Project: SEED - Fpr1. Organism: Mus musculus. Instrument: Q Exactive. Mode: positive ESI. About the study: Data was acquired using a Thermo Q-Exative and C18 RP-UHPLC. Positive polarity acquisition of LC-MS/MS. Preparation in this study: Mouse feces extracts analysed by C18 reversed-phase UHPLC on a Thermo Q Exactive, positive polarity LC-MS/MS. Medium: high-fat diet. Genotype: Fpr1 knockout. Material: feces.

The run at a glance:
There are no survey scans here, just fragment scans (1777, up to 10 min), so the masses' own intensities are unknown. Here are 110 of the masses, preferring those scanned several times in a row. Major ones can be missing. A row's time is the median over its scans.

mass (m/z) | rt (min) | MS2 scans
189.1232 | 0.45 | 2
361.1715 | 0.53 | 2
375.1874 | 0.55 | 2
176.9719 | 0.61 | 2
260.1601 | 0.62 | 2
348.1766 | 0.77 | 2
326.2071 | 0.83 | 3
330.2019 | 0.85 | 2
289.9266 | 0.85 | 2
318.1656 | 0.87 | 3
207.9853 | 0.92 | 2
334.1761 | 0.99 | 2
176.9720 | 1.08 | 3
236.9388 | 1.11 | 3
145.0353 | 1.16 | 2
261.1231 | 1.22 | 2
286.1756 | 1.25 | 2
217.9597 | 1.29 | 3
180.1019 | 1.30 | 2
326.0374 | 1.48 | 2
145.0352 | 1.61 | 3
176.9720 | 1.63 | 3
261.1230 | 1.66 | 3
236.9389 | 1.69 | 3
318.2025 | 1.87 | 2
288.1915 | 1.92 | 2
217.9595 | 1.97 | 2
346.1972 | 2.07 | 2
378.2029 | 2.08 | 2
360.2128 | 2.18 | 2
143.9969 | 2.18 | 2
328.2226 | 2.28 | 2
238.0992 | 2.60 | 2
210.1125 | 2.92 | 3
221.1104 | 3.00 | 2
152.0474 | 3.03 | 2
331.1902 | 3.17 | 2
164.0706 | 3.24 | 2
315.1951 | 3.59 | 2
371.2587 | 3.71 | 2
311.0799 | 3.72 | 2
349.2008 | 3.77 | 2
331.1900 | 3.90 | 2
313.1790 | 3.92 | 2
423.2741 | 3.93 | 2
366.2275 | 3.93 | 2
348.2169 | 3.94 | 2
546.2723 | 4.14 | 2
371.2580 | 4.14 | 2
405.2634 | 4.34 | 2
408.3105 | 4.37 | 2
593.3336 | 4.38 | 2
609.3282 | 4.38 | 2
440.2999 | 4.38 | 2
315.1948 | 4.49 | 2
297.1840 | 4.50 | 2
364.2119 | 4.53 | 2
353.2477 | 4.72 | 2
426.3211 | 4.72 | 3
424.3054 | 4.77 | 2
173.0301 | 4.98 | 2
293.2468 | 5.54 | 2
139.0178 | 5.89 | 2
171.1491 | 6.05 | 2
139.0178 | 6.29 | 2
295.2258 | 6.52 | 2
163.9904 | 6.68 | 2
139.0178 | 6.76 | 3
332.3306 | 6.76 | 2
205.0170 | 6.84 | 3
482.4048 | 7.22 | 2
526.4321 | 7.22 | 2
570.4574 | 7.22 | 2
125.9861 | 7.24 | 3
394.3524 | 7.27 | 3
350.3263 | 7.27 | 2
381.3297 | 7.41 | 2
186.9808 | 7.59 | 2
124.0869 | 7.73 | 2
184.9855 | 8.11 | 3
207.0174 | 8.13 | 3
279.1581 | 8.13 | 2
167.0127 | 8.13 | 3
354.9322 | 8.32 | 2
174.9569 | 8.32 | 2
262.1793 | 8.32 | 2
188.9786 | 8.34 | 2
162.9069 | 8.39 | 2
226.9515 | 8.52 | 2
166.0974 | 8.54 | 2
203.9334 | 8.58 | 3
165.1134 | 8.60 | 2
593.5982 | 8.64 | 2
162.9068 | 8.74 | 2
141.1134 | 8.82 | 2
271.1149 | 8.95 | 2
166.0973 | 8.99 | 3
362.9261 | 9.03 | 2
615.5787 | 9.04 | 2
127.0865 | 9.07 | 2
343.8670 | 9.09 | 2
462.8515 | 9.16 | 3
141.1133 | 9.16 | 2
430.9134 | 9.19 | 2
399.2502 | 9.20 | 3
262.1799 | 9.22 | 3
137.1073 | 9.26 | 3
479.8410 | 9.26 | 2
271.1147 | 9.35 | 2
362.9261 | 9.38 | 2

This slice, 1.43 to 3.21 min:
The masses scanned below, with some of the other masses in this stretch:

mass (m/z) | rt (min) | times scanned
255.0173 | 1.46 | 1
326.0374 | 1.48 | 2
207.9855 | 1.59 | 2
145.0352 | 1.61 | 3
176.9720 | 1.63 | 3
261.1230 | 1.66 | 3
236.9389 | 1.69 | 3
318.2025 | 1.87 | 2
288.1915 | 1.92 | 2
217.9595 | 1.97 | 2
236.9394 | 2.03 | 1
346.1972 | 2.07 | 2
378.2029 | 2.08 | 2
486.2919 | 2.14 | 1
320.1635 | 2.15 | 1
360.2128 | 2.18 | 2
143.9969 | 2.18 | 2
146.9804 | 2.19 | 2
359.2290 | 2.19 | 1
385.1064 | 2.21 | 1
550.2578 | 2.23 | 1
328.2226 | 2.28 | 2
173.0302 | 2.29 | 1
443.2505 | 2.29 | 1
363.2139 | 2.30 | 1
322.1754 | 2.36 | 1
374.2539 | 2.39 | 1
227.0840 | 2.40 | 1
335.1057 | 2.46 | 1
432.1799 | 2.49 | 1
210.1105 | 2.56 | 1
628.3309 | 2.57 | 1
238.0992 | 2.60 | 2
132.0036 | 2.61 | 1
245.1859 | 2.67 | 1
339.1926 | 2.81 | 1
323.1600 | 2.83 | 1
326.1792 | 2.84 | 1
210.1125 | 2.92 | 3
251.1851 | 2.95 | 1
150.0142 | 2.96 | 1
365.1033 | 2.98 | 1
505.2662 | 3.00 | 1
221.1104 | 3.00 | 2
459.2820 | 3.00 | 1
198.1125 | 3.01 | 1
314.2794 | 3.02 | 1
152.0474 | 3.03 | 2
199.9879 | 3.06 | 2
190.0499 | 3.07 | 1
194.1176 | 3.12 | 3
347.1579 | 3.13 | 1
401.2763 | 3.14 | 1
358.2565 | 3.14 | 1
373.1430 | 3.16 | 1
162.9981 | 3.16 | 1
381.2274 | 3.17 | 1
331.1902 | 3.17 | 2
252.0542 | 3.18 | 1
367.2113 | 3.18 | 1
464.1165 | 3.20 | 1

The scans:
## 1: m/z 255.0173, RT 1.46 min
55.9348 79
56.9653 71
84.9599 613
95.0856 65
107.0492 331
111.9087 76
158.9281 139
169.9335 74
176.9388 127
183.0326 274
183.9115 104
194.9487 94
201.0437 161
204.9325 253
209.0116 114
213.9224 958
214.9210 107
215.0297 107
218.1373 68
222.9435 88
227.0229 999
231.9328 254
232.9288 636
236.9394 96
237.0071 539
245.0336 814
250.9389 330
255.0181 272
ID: Reads as calcium adduct ion (CaC6H14NO5Cl+). Estimated probability 0.63.

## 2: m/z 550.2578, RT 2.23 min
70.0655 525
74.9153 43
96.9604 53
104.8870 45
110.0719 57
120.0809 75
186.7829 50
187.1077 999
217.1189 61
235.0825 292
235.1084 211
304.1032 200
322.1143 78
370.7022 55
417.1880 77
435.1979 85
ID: By mass alone: 120.0809 C8H10N+, 70.0655 C4H8N+.

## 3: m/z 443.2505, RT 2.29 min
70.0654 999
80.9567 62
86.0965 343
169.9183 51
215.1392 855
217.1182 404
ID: Tentative composition C20H35N4O7+. Another ion of the same compound would help confirm this. Estimated probability 0.76.
Peaks: 217.1182 C9H17N2O4+; 215.1392 C10H19N2O3+; 86.0965 C5H12N+; 70.0654 C4H8N+

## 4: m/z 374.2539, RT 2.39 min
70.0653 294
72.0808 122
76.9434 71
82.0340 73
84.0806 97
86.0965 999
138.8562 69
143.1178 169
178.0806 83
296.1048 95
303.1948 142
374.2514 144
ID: By mass alone: 143.1178 C7H15N2O+, 86.0965 C5H12N+, 84.0806 C5H10N+, 72.0808 C4H10N+, 70.0653 C4H8N+. Formula candidates: C19H36NO6+, score 0.49.

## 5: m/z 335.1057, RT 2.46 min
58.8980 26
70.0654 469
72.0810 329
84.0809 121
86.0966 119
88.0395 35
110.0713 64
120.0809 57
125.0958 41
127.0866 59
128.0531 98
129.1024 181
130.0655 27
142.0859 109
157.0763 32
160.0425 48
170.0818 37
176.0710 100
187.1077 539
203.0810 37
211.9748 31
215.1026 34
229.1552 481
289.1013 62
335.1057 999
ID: Tentative composition C16H19N2O4S+. Estimated probability 0.71.
Peaks: 335.1057 precursor; 289.1013 C15H17N2O2S+ loss of CH2O2; 215.1026 C9H15N2O4+ loss of C7H4S; 203.0810 C11H11N2O2+ loss of C5H8O2S; 187.1077 C8H15N2O3+ loss of C8H4OS; 176.0710 C10H10NO2+ loss of C6H9NO2S; 170.0818 C8H12NO3+ loss of C8H7NOS; 160.0425 C6H10NO2S+ loss of C10H9NO2; 157.0763 C10H9N2+ loss of C6H10O4S; 142.0859 C7H12NO2+ loss of C9H7NO2S; 130.0655 C9H8N+; 129.1024 C6H13N2O+; 128.0531 C6H10NS+; 127.0866 C6H11N2O+; 125.0958 C8H13O+; 120.0809 C8H10N+; 88.0395 C3H6NO2+; 86.0966 C5H12N+; 84.0809 C5H10N+; 72.0810 C4H10N+; 70.0654 C4H8N+
Ranked candidates for C16H18N2O4S [M+H]+: Penicillin G, CC1(C)SC2C(NC(=O)Cc3ccccc3)C(=O)N2C1C(=O)O (11%); not listed (89%)

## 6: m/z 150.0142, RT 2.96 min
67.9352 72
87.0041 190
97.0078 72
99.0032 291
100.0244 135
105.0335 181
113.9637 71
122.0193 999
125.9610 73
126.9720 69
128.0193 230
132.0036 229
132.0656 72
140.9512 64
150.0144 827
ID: Precursor loses H2O to 132.0036, CO to 122.0193.

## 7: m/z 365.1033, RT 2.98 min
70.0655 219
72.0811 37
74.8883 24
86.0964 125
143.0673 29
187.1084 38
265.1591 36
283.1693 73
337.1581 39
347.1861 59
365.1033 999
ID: By mass alone: 86.0964 C5H12N+, 72.0811 C4H10N+, 70.0655 C4H8N+.

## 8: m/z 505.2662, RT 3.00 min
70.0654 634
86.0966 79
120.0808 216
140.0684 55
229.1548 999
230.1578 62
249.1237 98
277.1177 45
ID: C25H37N4O7+; most likely C25H36N4O7 as [M+H]+. No structure assigned. Estimated probability 0.79.
Peaks: 277.1177 C14H17N2O4+; 249.1237 C13H17N2O3+; 229.1548 C11H21N2O3+; 120.0808 C8H10N+; 86.0966 C5H12N+; 70.0654 C4H8N+

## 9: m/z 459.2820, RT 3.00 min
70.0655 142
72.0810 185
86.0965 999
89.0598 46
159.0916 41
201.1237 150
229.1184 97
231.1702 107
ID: Tentatively CCC(C)C(N)C(=O)NC(CC(C)C)C(=O)NC(CC(=O)O)C(=O)NC(C(=O)O)C(C)C or a related isomer (C21H38N4O7, [M+H]+). Estimated probability 0.51. Likely class: Polypeptides. A better scan would help confirm this.
Peaks: 231.1702 C11H23N2O3+; 229.1184 C10H17N2O4+; 201.1237 C9H17N2O3+; 159.0916 C10H11N2+; 89.0598 C4H9O2+; 86.0965 C5H12N+; 72.0810 C4H10N+; 70.0655 C4H8N+

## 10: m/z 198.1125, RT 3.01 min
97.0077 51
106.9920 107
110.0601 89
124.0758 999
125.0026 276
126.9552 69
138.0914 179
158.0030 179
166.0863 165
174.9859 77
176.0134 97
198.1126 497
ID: Tentative composition C10H16NO3+. Estimated probability 0.63.
Peaks: 198.1126 precursor; 166.0863 C9H12NO2+ loss of CH4O; 138.0914 C8H12NO+ loss of C2H4O2; 124.0758 C7H10NO+ loss of C3H6O2; 110.0601 C6H8NO+ loss of C4H8O2

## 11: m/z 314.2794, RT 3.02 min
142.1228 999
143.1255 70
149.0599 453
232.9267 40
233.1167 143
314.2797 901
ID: By mass alone: 142.1228 C8H16NO+. Formula candidates: C17H36N3O2+, score 0.33.

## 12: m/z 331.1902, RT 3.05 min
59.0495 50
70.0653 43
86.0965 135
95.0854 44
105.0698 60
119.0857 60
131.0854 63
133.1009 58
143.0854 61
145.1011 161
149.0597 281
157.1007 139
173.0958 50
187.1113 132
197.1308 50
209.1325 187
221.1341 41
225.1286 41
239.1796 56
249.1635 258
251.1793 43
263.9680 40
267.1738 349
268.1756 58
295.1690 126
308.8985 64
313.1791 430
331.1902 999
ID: Precursor loses H2O to 313.1791, 2 H2O to 295.1690, CH2O2 + H2O to 267.1738. By mass alone: 157.1007 C12H13+, 145.1011 C11H13+, 143.0854 C11H11+, 133.1009 C10H13+, 131.0854 C10H11+, 119.0857 C9H11+, 105.0698 C8H9+, 95.0854 C7H11+, 86.0965 C5H12N+, 70.0653 C4H8N+, 59.0495 C3H7O+.

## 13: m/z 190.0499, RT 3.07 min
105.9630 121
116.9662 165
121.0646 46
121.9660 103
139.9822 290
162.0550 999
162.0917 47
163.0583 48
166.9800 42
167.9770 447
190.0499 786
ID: Tentatively Kynurenic acid, O=C(O)c1cc(=O)c2ccccc2[nH]1 or a related isomer (C10H7NO3, [M+H]+).

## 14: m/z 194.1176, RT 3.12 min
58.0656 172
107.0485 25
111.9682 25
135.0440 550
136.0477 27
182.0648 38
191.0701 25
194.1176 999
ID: Composition C11H16NO2+; not identified further. A better scan would help confirm this. Estimated probability 0.98.
Peaks: 194.1176 precursor; 135.0440 C8H7O2+ loss of C3H9N; 107.0485 C7H7O+ loss of C4H9NO; 58.0656 C3H8N+ loss of C8H8O2

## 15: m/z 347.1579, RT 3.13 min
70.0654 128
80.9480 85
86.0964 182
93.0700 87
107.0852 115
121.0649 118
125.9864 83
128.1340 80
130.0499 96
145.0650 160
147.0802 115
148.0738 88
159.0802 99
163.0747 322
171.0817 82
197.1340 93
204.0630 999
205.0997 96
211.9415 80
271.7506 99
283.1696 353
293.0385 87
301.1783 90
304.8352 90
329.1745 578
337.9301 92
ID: By mass alone: 130.0499 C5H8NO3+, 121.0649 C8H9O+, 107.0852 C8H11+, 93.0700 C7H9+, 86.0964 C5H12N+, 70.0654 C4H8N+.

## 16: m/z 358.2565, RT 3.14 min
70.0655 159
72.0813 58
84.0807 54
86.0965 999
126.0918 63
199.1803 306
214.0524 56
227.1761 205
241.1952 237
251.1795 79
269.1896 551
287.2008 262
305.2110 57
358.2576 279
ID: By mass alone: 126.0918 C7H12NO+, 86.0965 C5H12N+, 84.0807 C5H10N+, 72.0813 C4H10N+, 70.0655 C4H8N+.

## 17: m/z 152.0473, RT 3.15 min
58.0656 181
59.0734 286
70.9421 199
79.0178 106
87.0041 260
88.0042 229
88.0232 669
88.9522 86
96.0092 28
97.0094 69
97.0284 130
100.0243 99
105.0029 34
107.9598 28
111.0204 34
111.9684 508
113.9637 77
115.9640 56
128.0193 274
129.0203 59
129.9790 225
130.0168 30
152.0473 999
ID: Tentative composition C6H11KNO+. Another ion of the same compound would help confirm this. Much of the strong signal is not assigned to this ion.

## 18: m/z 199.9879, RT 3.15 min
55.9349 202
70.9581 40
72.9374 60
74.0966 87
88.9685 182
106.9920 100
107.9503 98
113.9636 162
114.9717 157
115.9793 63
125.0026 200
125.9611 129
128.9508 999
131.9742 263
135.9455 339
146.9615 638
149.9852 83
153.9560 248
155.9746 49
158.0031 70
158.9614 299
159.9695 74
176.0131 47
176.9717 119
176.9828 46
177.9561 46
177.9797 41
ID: Likely inorganic or metal-containing ion. Estimated probability 0.80.

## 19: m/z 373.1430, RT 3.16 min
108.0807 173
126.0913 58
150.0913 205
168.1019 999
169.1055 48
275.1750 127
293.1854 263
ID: Precursor loses SO3 to 293.1854. Formula candidates: C16H25N2O6S+, score 0.56. If right, neutral C16H24N2O6S, [M+H]+. Under C16H25N2O6S+: fragment formulas: 293.1854 C16H25N2O3+, 275.1750 C16H23N2O2+, 168.1019 C9H14NO2+, 150.0913 C9H12NO+, 126.0913 C7H12NO+, 108.0807 C7H10N+.

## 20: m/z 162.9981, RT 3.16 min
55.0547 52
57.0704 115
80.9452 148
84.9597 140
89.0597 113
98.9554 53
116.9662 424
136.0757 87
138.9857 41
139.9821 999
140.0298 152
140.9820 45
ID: Likely inorganic or metal-containing ion. Estimated probability 0.80.

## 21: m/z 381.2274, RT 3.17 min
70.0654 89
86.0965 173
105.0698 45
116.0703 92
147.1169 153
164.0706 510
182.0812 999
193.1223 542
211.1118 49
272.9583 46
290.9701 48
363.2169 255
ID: Precursor loses H2O to 363.2169. By mass alone: 147.1169 C11H15+, 116.0703 C5H10NO2+, 86.0965 C5H12N+, 70.0654 C4H8N+.

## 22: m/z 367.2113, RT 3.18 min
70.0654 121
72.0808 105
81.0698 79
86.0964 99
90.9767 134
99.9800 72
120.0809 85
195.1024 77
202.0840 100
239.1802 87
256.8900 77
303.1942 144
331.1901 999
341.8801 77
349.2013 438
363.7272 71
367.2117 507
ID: Precursor loses H2O to 349.2013, 2 H2O to 331.1901. By mass alone: 120.0809 C8H10N+, 86.0964 C5H12N+, 81.0698 C6H9+, 72.0808 C4H10N+, 70.0654 C4H8N+.

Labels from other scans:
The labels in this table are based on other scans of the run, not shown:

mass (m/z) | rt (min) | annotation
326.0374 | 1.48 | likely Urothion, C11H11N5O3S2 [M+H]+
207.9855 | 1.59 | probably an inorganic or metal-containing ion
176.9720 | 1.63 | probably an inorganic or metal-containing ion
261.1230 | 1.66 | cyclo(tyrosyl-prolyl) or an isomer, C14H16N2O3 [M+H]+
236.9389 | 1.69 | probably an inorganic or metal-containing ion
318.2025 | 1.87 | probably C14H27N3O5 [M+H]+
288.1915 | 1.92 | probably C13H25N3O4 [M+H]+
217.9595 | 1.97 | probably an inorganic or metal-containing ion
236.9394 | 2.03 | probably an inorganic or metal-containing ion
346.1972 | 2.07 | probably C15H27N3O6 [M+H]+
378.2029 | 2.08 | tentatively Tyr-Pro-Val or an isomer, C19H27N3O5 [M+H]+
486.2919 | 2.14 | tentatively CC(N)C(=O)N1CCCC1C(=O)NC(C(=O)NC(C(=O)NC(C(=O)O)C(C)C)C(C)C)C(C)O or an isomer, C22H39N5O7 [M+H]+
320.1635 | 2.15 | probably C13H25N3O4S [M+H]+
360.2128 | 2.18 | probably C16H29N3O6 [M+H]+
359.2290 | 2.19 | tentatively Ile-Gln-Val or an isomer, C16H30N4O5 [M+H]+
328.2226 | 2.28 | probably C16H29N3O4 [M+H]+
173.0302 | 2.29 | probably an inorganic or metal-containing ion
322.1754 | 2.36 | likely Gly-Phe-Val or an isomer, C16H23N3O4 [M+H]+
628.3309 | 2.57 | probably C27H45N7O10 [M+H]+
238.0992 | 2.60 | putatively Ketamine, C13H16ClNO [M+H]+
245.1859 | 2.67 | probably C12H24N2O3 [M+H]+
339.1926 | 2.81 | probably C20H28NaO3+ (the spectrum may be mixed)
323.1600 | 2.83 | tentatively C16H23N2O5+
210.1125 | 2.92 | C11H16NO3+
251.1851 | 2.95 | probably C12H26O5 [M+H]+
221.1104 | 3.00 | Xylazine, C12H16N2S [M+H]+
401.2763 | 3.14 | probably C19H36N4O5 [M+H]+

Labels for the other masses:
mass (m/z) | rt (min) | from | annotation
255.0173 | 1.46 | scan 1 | probably a calcium adduct ion
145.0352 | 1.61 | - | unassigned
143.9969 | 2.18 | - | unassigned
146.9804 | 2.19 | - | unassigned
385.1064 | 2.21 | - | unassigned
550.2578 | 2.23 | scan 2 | unassigned
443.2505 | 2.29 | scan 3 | tentatively C20H35N4O7+
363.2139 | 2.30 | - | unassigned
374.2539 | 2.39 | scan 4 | unassigned
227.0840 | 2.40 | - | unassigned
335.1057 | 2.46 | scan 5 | tentatively C16H19N2O4S+
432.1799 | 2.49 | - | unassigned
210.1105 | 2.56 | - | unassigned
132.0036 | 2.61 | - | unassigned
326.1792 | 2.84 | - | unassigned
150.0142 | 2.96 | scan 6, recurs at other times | unassigned (perhaps background, or a peak's tail)
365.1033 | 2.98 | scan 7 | unassigned
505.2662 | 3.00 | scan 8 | probably C25H36N4O7 [M+H]+
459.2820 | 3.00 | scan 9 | tentatively CCC(C)C(N)C(=O)NC(CC(C)C)C(=O)NC(CC(=O)O)C(=O)NC(C(=O)O)C(C)C or an isomer, C21H38N4O7 [M+H]+
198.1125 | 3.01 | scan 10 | tentatively C10H16NO3+
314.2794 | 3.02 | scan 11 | unassigned
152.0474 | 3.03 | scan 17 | tentatively C6H11KNO+ (the spectrum may be mixed)
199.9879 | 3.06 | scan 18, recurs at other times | probably an inorganic or metal-containing ion (perhaps background, or a peak's tail)
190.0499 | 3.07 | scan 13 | tentatively Kynurenic acid or an isomer, C10H7NO3 [M+H]+
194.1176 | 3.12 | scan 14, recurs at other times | probably C11H16NO2+ (perhaps background, or a peak's tail)
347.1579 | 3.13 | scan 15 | unassigned
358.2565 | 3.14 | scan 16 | unassigned
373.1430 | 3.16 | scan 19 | unassigned
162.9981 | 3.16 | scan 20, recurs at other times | probably an inorganic or metal-containing ion (perhaps background, or a peak's tail)
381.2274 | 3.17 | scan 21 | unassigned
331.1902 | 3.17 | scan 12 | unassigned
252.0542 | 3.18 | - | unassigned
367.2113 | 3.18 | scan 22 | unassigned
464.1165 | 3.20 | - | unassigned